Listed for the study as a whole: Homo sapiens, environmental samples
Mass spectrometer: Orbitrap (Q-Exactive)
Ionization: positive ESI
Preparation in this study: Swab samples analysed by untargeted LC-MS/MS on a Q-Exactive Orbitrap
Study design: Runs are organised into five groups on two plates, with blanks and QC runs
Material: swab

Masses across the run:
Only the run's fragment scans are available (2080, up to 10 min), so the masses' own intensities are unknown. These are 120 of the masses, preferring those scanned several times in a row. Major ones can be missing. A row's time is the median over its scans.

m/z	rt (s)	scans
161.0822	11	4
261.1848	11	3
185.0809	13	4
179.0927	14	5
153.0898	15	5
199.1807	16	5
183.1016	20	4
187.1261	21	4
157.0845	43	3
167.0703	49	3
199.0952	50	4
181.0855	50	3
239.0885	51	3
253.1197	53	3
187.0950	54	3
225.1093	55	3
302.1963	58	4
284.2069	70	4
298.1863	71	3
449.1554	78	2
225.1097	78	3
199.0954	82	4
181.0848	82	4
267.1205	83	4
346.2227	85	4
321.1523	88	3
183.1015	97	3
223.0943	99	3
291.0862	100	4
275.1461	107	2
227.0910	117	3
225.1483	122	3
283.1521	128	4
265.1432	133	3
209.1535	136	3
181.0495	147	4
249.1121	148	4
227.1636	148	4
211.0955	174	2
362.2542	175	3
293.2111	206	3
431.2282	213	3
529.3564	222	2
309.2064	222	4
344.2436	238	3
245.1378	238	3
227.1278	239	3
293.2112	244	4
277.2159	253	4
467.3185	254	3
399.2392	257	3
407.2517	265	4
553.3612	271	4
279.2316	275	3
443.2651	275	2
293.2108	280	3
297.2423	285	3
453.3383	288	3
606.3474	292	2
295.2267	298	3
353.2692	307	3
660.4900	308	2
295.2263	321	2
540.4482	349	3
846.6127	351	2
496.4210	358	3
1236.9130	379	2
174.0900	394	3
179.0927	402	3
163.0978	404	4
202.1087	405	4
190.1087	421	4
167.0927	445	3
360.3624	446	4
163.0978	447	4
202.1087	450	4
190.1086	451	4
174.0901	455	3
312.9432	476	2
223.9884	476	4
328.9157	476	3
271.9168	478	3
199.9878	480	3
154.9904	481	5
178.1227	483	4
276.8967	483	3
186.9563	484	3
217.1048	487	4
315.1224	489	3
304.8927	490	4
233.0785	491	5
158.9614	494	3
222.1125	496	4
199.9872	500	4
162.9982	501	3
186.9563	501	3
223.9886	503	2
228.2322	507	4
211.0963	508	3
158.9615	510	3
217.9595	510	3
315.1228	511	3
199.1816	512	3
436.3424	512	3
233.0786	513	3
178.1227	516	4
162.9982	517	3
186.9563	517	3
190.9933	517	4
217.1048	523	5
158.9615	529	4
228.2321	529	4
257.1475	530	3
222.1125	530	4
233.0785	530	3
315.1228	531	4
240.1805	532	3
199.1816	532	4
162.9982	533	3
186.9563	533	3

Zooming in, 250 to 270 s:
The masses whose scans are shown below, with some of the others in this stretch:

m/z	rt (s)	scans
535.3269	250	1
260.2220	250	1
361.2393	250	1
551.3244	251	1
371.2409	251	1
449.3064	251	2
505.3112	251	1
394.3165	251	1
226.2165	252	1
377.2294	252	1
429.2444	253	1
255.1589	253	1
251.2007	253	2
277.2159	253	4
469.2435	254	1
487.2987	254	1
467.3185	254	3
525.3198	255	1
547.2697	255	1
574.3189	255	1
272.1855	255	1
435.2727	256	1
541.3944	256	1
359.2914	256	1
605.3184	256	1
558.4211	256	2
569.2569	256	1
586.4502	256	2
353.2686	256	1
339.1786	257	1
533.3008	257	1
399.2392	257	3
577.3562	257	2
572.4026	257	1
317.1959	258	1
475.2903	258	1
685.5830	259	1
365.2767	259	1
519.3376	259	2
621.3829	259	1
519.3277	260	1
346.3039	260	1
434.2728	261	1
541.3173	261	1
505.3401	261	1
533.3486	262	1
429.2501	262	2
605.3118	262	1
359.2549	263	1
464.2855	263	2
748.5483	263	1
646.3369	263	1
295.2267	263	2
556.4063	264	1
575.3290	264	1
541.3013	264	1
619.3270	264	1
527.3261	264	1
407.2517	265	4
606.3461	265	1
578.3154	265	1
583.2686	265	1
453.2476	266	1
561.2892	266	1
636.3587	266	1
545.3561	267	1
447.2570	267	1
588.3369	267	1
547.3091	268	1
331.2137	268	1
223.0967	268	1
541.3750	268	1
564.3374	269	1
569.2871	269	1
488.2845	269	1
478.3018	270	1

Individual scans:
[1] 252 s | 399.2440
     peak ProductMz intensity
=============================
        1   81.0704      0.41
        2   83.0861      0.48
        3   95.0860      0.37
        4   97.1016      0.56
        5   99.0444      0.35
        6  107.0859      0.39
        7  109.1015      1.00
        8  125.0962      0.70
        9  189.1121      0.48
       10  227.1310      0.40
Low-mass fragments fit 125.0962 C8H13O+, 109.1015 C8H13+, 107.0859 C8H11+, 99.0444 C5H7O2+, 97.1016 C7H13+, 95.0860 C7H11+, 83.0861 C6H11+, 81.0704 C6H9+. No formula scored well. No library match.

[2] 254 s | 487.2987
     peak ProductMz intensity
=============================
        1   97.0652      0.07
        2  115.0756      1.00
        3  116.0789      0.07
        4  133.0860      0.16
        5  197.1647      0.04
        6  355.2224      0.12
Low-mass fragments fit 115.0756 C6H11O2+, 97.0652 C6H9O+. No formula scored well. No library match.

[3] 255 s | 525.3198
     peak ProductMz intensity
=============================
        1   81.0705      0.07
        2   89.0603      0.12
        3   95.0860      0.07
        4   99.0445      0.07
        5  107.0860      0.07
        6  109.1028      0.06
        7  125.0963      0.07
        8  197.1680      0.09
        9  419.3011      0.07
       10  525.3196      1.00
Tentative composition C30H46NaO6+. Another ion of the same compound would help confirm this. (p = 0.56).
Peaks: m/z 525.3196 precursor; m/z 125.0963 C8H13O+; m/z 107.0860 C8H11+; m/z 99.0445 C5H7O2+; m/z 95.0860 C7H11+; m/z 81.0705 C6H9+

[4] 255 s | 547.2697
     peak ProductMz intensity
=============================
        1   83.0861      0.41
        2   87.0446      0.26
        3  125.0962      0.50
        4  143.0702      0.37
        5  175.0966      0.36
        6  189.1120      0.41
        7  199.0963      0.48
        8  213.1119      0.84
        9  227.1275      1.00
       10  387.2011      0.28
Low-mass fragments fit 143.0702 C7H11O3+, 125.0962 C8H13O+, 87.0446 C4H7O2+, 83.0861 C6H11+. Candidate ion formulas, none certain: C21H43N2O14+, score 0.30. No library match.

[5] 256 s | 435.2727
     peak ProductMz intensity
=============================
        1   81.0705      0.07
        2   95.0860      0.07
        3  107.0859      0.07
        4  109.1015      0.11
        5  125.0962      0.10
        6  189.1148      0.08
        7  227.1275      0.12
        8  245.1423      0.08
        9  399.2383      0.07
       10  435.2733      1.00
C23H40NaO6+; most likely C23H40O6 as [M+Na]+. No structure assigned. Another ion of the same compound would help confirm this. (p = 0.74).
Peaks: m/z 435.2733 precursor; m/z 227.1275 C12H19O4+; m/z 125.0962 C8H13O+; m/z 109.1015 C8H13+; m/z 107.0859 C8H11+; m/z 95.0860 C7H11+; m/z 81.0705 C6H9+

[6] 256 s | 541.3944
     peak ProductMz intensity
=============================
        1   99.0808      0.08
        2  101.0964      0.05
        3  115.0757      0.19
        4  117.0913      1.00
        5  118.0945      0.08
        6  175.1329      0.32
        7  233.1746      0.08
[M+H]+ of C27H56O10; best candidate, uncertain: PPG (9), CC(O)COC(C)COC(C)COC(C)COC(C)COC(C)COC(C)COC(C)COC(C)CO. (p = 0.67). Class: Organooxygen compounds.
Structure candidates for C27H56O10 [M+H]+, most likely first: 0.67 PPG (9), CC(O)COC(C)COC(C)COC(C)COC(C)COC(C)COC(C)COC(C)COC(C)CO; 0.33 none of these
Peaks: m/z 233.1746 C12H25O4+; m/z 175.1329 C9H19O3+; m/z 117.0913 C6H13O2+; m/z 115.0757 C6H11O2+; m/z 101.0964 C6H13O+; m/z 99.0808 C6H11O+

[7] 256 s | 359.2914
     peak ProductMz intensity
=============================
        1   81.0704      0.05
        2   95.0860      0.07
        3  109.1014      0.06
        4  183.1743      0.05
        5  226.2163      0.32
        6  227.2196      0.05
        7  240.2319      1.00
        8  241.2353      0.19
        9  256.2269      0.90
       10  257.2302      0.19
Tentative composition C19H39N2O4+. This scan alone may not settle the call. (p = 0.53).
Structure candidates for C19H38N2O4 [M+H]+, most likely first: 0.33 3-hydroxytetradecanoyl ornithine, CCCCCCCCCCCC(O)CC(=O)NC(CCCN)C(=O)O; 0.67 none of these
Peaks: m/z 256.2269 C15H30NO2+; m/z 240.2319 C15H30NO+; m/z 226.2163 C14H28NO+; m/z 183.1743 C12H23O+; m/z 109.1014 C8H13+; m/z 95.0860 C7H11+; m/z 81.0704 C6H9+

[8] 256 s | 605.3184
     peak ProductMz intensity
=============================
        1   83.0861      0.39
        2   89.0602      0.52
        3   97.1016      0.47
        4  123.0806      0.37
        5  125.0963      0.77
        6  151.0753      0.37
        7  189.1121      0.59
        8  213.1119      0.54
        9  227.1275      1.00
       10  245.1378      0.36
Low-mass fragments fit 125.0963 C8H13O+, 123.0806 C8H11O+, 97.1016 C7H13+, 89.0602 C4H9O2+, 83.0861 C6H11+. Candidate ion formulas, none certain: C30H45N4O9+, score 0.09. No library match.

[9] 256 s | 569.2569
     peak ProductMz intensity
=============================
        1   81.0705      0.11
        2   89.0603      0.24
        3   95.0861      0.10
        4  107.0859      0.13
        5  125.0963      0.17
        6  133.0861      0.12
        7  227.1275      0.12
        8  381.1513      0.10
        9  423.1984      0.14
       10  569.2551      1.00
Tentative composition C26H42NaO12+. Another ion of the same compound would help confirm this. (p = 0.70).
Peaks: m/z 569.2551 precursor; m/z 423.1984 C20H32NaO8+; m/z 381.1513 C17H26NaO8+; m/z 227.1275 C12H19O4+; m/z 125.0963 C8H13O+; m/z 107.0859 C8H11+; m/z 95.0861 C7H11+; m/z 89.0603 C4H9O2+; m/z 81.0705 C6H9+

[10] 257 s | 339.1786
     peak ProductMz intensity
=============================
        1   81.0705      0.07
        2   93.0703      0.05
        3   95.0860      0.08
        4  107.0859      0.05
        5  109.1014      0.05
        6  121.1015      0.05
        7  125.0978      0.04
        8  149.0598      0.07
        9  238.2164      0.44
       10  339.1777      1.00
Low-mass fragments fit 121.1015 C9H13+, 109.1014 C8H13+, 107.0859 C8H11+, 95.0860 C7H11+, 93.0703 C7H9+, 81.0705 C6H9+. No formula scored well. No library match.

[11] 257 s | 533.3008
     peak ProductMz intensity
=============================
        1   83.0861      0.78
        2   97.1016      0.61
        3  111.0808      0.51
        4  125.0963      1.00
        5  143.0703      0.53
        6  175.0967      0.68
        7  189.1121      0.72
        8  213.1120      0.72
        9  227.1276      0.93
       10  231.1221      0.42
Low-mass fragments fit 143.0703 C7H11O3+, 125.0963 C8H13O+, 111.0808 C7H11O+, 97.1016 C7H13+, 83.0861 C6H11+. No formula scored well. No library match.

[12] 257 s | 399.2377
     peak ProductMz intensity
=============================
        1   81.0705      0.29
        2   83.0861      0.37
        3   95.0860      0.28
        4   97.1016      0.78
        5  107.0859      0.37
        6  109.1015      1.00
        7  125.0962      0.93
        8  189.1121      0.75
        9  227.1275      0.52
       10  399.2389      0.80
Low-mass fragments fit 125.0962 C8H13O+, 109.1015 C8H13+, 107.0859 C8H11+, 97.1016 C7H13+, 95.0860 C7H11+, 83.0861 C6H11+, 81.0705 C6H9+. No formula scored well. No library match.

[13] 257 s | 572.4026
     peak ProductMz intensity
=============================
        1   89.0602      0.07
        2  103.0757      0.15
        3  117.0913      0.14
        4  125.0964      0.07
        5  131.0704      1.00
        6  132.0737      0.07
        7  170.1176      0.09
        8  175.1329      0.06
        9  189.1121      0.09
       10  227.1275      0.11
Tentative composition C27H58NO11+. This spectrum alone may not be enough to confirm it. (p = 0.56).
Structure candidates for C27H54O11 [M+NH4]+, most likely first: 0.39 CCCCCCCCC(=O)OCCOCCOCCOCCOCCOCCOCCOCCOCCO; 0.61 none of these
Peaks: m/z 227.1275 C12H19O4+; m/z 189.1121 C9H17O4+; m/z 175.1329 C9H19O3+; m/z 170.1176 C9H16NO2+; m/z 131.0704 C6H11O3+; m/z 125.0964 C8H13O+; m/z 117.0913 C6H13O2+; m/z 103.0757 C5H11O2+; m/z 89.0602 C4H9O2+

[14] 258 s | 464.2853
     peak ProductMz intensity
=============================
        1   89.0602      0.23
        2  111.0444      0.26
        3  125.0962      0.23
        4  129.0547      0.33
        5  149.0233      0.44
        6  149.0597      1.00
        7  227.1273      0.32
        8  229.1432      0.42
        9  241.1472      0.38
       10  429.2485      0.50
Tentative composition C22H42NO9+. (p = 0.88).
Peaks: m/z 429.2485 C22H37O8+ (H2O + NH3 lost); m/z 241.1472 C16H19NO+•; m/z 229.1432 C12H21O4+; m/z 227.1273 C12H19O4+; m/z 149.0597 C9H9O2+; m/z 149.0233 C8H5O3+; m/z 129.0547 C6H9O3+; m/z 125.0962 C8H13O+; m/z 111.0444 C6H7O2+; m/z 89.0602 C4H9O2+

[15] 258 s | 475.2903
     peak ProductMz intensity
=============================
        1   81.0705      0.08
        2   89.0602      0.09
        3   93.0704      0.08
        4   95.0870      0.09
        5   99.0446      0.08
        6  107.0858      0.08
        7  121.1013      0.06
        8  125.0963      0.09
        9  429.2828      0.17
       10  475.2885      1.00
Low-mass fragments fit 125.0963 C8H13O+, 121.1013 C9H13+, 107.0858 C8H11+, 99.0446 C5H7O2+, 93.0704 C7H9+, 89.0602 C4H9O2+, 81.0705 C6H9+. No formula scored well. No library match.

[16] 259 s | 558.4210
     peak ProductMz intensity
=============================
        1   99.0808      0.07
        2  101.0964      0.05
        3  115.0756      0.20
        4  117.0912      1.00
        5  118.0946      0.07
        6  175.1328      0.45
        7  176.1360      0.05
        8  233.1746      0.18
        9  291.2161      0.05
Appears at about the same time as scan 6, and the two masses fit one molecule, C27H56O10, as [M+H]+ there and [M+NH4]+ here. [M+NH4]+ of C27H56O10; best candidate, uncertain: PPG (9), CC(O)COC(C)COC(C)COC(C)COC(C)COC(C)COC(C)COC(C)COC(C)CO. (p = 0.67). Class: Organooxygen compounds.
Structure candidates for C27H56O10 [M+NH4]+, most likely first: 0.67 PPG (9), CC(O)COC(C)COC(C)COC(C)COC(C)COC(C)COC(C)COC(C)COC(C)CO; 0.33 none of these
Peaks: m/z 291.2161 C15H31O5+; m/z 233.1746 C12H25O4+; m/z 175.1328 C9H19O3+; m/z 117.0912 C6H13O2+; m/z 115.0756 C6H11O2+; m/z 101.0964 C6H13O+; m/z 99.0808 C6H11O+

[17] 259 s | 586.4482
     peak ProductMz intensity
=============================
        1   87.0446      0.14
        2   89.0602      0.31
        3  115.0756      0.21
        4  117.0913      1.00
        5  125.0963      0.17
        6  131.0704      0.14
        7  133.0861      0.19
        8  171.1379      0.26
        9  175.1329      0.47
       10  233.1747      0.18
Low-mass fragments fit 131.0704 C6H11O3+, 125.0963 C8H13O+, 117.0913 C6H13O2+, 115.0756 C6H11O2+, 89.0602 C4H9O2+, 87.0446 C4H7O2+. No formula scored well. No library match.

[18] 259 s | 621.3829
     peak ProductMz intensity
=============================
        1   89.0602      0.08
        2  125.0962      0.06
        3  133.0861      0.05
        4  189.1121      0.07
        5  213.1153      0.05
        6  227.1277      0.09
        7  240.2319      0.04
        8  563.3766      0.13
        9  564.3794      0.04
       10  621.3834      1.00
Low-mass fragments fit 125.0962 C8H13O+, 89.0602 C4H9O2+. No formula scored well. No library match.

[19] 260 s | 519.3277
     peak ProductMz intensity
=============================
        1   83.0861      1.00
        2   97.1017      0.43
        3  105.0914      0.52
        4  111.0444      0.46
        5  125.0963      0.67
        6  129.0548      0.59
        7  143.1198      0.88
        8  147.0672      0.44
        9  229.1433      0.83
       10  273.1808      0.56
Low-mass fragments fit 129.0548 C6H9O3+, 125.0963 C8H13O+, 111.0444 C6H7O2+, 105.0914 C5H13O2+, 97.1017 C7H13+, 83.0861 C6H11+. No formula scored well. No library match.

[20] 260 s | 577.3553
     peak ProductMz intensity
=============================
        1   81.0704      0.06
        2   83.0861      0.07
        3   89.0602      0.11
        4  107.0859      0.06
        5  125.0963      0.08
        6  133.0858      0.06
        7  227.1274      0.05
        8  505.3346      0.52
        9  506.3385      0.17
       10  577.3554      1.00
Tentative composition C40H46N2Na+. Another ion of the same compound would help confirm this.

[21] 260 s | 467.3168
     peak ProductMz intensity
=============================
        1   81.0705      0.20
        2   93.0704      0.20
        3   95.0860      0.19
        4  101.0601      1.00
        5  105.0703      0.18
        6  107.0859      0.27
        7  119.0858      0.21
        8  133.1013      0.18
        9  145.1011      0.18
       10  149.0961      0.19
Formula only (level 4): ion C30H43O4+; adduct uncertain.
Peaks: m/z 149.0961 C10H13O+; m/z 145.1011 C11H13+; m/z 119.0858 C9H11+; m/z 107.0859 C8H11+; m/z 105.0703 C8H9+; m/z 101.0601 C5H9O2+; m/z 95.0860 C7H11+; m/z 93.0704 C7H9+; m/z 81.0705 C6H9+

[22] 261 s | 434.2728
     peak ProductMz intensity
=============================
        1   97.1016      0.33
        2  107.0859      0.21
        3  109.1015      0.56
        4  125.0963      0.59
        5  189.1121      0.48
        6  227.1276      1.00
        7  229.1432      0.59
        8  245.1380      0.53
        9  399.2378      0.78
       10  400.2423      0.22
C21H40NO8+; most likely C21H36O8 as [M+NH4]+. No structure assigned. (p = 0.98).
Peaks: m/z 399.2378 C21H35O7+ (H2O + NH3 lost); m/z 245.1380 C12H21O5+; m/z 229.1432 C12H21O4+; m/z 227.1276 C12H19O4+; m/z 189.1121 C9H17O4+; m/z 125.0963 C8H13O+; m/z 109.1015 C8H13+; m/z 107.0859 C8H11+; m/z 97.1016 C7H13+

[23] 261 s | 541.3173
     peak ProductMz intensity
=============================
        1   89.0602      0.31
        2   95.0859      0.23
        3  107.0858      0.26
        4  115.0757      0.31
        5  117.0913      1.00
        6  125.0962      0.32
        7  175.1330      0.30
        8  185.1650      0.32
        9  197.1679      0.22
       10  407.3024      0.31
Low-mass fragments fit 125.0962 C8H13O+, 117.0913 C6H13O2+, 115.0757 C6H11O2+, 107.0858 C8H11+, 95.0859 C7H11+, 89.0602 C4H9O2+. No formula scored well. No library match.

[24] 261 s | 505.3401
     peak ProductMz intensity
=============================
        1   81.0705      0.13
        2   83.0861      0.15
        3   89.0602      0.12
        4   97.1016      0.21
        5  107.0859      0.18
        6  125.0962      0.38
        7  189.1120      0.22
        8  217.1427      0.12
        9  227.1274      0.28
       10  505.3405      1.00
Low-mass fragments fit 125.0962 C8H13O+, 107.0859 C8H11+, 97.1016 C7H13+, 89.0602 C4H9O2+, 83.0861 C6H11+, 81.0705 C6H9+. No formula scored well. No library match.

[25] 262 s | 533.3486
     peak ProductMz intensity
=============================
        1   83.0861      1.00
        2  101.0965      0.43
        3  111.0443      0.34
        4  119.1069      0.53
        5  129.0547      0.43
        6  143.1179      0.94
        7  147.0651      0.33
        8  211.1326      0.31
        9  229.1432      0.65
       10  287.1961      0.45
Low-mass fragments fit 143.1179 C7H15N2O+, 129.0547 C6H9O3+, 119.1069 C6H15O2+, 111.0443 C6H7O2+, 101.0965 C6H13O+, 83.0861 C6H11+. No formula scored well. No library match.

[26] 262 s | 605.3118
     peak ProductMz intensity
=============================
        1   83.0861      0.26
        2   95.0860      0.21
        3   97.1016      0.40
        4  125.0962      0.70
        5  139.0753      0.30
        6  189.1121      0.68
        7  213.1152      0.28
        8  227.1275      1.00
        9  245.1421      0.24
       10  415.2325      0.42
Low-mass fragments fit 125.0962 C8H13O+, 97.1016 C7H13+, 95.0860 C7H11+, 83.0861 C6H11+. Candidate ion formulas, none certain: C24H49N2O15+, score 0.09. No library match.

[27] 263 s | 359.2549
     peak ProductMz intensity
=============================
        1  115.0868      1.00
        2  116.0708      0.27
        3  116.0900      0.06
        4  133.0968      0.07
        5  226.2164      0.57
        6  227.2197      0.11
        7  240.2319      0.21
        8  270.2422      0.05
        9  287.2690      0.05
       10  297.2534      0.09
Low-mass fragments fit 116.0708 C5H10NO2+, 115.0868 C5H11N2O+. Candidate ion formulas, none certain: C18H35N2O5+, score 0.11. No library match.

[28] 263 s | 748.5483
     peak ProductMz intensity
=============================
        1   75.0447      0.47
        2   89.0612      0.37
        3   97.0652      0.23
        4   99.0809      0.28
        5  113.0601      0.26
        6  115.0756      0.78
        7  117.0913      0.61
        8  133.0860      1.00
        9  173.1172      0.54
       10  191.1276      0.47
Candidate ion formulas, none certain: C40H79NO9P+, score 0.76. If right, neutral C40H78NO9P, [M+H]+. Assuming C40H79NO9P+: fragments: 191.1276 C9H19O4+, 173.1172 C9H17O3+, 117.0913 C6H13O2+, 115.0756 C6H11O2+, 113.0601 C6H9O2+, 99.0809 C6H11O+, 97.0652 C6H9O+, 75.0447 C3H7O2+. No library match.

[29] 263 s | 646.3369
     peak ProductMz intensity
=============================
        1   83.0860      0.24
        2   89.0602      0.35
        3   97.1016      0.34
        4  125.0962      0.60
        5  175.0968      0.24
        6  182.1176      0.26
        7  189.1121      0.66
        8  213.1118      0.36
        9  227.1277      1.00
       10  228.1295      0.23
Low-mass fragments fit 125.0962 C8H13O+, 97.1016 C7H13+, 89.0602 C4H9O2+, 83.0860 C6H11+. Candidate ion formulas, none certain: C30H52N3O10S+, score 0.18. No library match.

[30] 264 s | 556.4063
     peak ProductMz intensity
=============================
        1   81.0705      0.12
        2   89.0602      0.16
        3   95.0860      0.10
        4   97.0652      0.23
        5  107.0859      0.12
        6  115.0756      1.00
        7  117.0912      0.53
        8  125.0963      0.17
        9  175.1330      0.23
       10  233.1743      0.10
C27H58NO10+; most likely C27H54O10 as [M+NH4]+. No structure assigned. This scan alone may not settle the call. (p = 0.89).
Peaks: m/z 233.1743 C12H25O4+; m/z 175.1330 C9H19O3+; m/z 125.0963 C8H13O+; m/z 117.0912 C6H13O2+; m/z 115.0756 C6H11O2+; m/z 107.0859 C8H11+; m/z 97.0652 C6H9O+; m/z 95.0860 C7H11+; m/z 89.0602 C4H9O2+; m/z 81.0705 C6H9+

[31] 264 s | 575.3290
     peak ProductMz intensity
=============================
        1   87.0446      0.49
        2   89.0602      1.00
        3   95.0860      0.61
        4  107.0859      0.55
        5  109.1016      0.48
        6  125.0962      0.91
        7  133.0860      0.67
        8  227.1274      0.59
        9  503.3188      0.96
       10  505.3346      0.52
Low-mass fragments fit 125.0962 C8H13O+, 109.1016 C8H13+, 107.0859 C8H11+, 95.0860 C7H11+, 89.0602 C4H9O2+, 87.0446 C4H7O2+. No formula scored well. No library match.

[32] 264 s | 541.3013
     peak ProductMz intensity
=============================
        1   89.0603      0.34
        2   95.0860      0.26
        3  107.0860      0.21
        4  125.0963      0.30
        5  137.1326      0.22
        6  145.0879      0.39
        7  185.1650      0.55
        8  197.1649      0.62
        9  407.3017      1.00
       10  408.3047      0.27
Tentative composition C28H45O10+. (p = 0.57).
Peaks: m/z 137.1326 C10H17+; m/z 125.0963 C8H13O+; m/z 107.0860 C8H11+; m/z 95.0860 C7H11+; m/z 89.0603 C4H9O2+

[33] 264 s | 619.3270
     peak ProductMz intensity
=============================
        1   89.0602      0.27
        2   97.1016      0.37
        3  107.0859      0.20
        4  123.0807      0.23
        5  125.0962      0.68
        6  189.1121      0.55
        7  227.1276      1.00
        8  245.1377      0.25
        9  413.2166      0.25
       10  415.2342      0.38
Low-mass fragments fit 125.0962 C8H13O+, 123.0807 C8H11O+, 107.0859 C8H11+, 97.1016 C7H13+, 89.0602 C4H9O2+. No formula scored well. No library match.

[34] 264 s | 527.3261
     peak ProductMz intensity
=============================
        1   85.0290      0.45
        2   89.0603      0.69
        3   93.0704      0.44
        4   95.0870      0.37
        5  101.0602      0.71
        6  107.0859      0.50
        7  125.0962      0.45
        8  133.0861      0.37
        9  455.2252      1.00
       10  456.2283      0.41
Low-mass fragments fit 125.0962 C8H13O+, 107.0859 C8H11+, 101.0602 C5H9O2+, 93.0704 C7H9+, 89.0603 C4H9O2+, 85.0290 C4H5O2+. No formula scored well. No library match.

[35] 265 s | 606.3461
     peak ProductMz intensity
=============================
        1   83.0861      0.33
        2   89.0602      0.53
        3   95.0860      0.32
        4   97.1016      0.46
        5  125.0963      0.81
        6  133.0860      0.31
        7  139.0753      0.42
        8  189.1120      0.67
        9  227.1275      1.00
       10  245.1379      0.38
Tentative composition C29H52NO12+. (p = 0.81).
Peaks: m/z 245.1379 C12H21O5+; m/z 227.1275 C12H19O4+; m/z 189.1120 C9H17O4+; m/z 139.0753 C8H11O2+; m/z 125.0963 C8H13O+; m/z 97.1016 C7H13+; m/z 95.0860 C7H11+; m/z 89.0602 C4H9O2+; m/z 83.0861 C6H11+

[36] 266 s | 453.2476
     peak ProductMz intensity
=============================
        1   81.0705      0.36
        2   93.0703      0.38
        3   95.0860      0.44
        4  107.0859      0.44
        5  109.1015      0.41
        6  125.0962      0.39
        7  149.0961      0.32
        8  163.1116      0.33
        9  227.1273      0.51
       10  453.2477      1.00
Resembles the [M+H]+ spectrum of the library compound (COC1OC(O)C2(CCC3(O2)C(C)CC2OC(=O)C4(C)CCCC3(C)C24)C1O, m/z 397.2221); the precursor differs by +C3H4O. (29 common, 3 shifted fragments) Ion C24H37O8+, neutral C24H36O8. The formula is firmer than the structure.
Peaks: m/z 453.2477 precursor; m/z 163.1116 C11H15O+; m/z 149.0961 C10H13O+; m/z 125.0962 C8H13O+; m/z 109.1015 C8H13+; m/z 107.0859 C8H11+; m/z 95.0860 C7H11+; m/z 93.0703 C7H9+; m/z 81.0705 C6H9+

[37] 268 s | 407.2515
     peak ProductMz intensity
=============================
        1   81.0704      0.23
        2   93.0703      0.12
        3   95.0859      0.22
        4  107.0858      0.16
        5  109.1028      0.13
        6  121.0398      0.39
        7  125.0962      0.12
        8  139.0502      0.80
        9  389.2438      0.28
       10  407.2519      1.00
Low-mass fragments fit 139.0502 C6H7N2O2+, 125.0962 C8H13O+, 107.0858 C8H11+, 95.0859 C7H11+, 93.0703 C7H9+, 81.0704 C6H9+. No formula scored well. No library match.

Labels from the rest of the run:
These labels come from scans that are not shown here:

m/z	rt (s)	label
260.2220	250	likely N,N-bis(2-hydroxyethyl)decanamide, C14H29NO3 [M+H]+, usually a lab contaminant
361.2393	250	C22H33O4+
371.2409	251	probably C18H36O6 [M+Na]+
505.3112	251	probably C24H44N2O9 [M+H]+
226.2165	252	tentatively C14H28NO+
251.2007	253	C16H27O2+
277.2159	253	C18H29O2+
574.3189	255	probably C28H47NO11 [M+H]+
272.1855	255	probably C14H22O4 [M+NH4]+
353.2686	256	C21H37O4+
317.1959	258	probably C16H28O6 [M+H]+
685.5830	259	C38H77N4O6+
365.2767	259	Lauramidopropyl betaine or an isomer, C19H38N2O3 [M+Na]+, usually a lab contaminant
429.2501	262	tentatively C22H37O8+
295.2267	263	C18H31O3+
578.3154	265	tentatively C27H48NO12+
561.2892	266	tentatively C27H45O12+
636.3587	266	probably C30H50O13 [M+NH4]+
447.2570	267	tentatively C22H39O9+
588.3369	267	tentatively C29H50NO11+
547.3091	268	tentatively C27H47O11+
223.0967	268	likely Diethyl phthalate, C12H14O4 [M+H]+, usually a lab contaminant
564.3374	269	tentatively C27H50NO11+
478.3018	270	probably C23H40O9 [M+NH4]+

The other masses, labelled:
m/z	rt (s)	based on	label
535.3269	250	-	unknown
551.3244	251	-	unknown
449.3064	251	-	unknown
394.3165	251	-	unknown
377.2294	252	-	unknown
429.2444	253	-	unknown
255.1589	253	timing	probably [M+H]+ of the molecule that gives 272.1855 (C14H22O4)
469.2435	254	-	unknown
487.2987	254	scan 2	unknown
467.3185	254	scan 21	C30H43O4+
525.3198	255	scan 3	tentatively C30H46NaO6+
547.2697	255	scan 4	unknown
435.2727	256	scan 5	probably C23H40O6 [M+Na]+
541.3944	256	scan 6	tentatively PPG (9), C27H56O10 [M+H]+, usually a lab contaminant
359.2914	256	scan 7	tentatively C19H39N2O4+
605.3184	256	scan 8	unknown
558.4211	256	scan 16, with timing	probably [M+NH4]+ of the molecule that gives 541.3944 (tentatively PPG (9)), usually a lab contaminant
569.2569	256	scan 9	tentatively C26H42NaO12+
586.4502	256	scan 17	unknown
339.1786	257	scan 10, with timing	probably [M+Na]+ of the molecule that gives 317.1959 (C16H28O6)
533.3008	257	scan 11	unknown
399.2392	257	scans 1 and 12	unknown
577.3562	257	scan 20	tentatively C40H46N2Na+
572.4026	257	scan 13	tentatively C27H58NO11+
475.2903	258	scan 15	unknown
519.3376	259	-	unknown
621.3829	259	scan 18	unknown
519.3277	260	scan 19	unknown
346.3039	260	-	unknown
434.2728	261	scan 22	probably C21H36O8 [M+NH4]+
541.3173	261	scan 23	unknown
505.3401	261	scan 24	unknown
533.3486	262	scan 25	unknown
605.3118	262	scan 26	unknown
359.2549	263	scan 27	unknown
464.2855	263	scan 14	tentatively C22H42NO9+
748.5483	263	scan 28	unknown
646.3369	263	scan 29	unknown
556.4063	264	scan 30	probably C27H54O10 [M+NH4]+
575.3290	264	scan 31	unknown
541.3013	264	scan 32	tentatively C28H45O10+
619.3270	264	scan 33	unknown
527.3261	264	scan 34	unknown
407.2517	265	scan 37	unknown
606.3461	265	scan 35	tentatively C29H52NO12+
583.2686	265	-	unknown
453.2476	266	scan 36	probably C24H36O8 [M+H]+
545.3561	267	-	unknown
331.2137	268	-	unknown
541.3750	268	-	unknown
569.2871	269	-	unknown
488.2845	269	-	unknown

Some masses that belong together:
- At 255 s, 2 masses probably come from one molecule, C14H22O4: 272.1855 [M+NH4]+ and 255.1589 [M+H]+.
- At 256 s, 2 masses probably come from one molecule, tentatively PPG (9) (C27H56O10), usually a lab contaminant: 541.3944 [M+H]+ and 558.4211 [M+NH4]+.
- At 258 s, 2 masses probably come from one molecule, C16H28O6: 317.1959 [M+H]+ and 339.1786 [M+Na]+.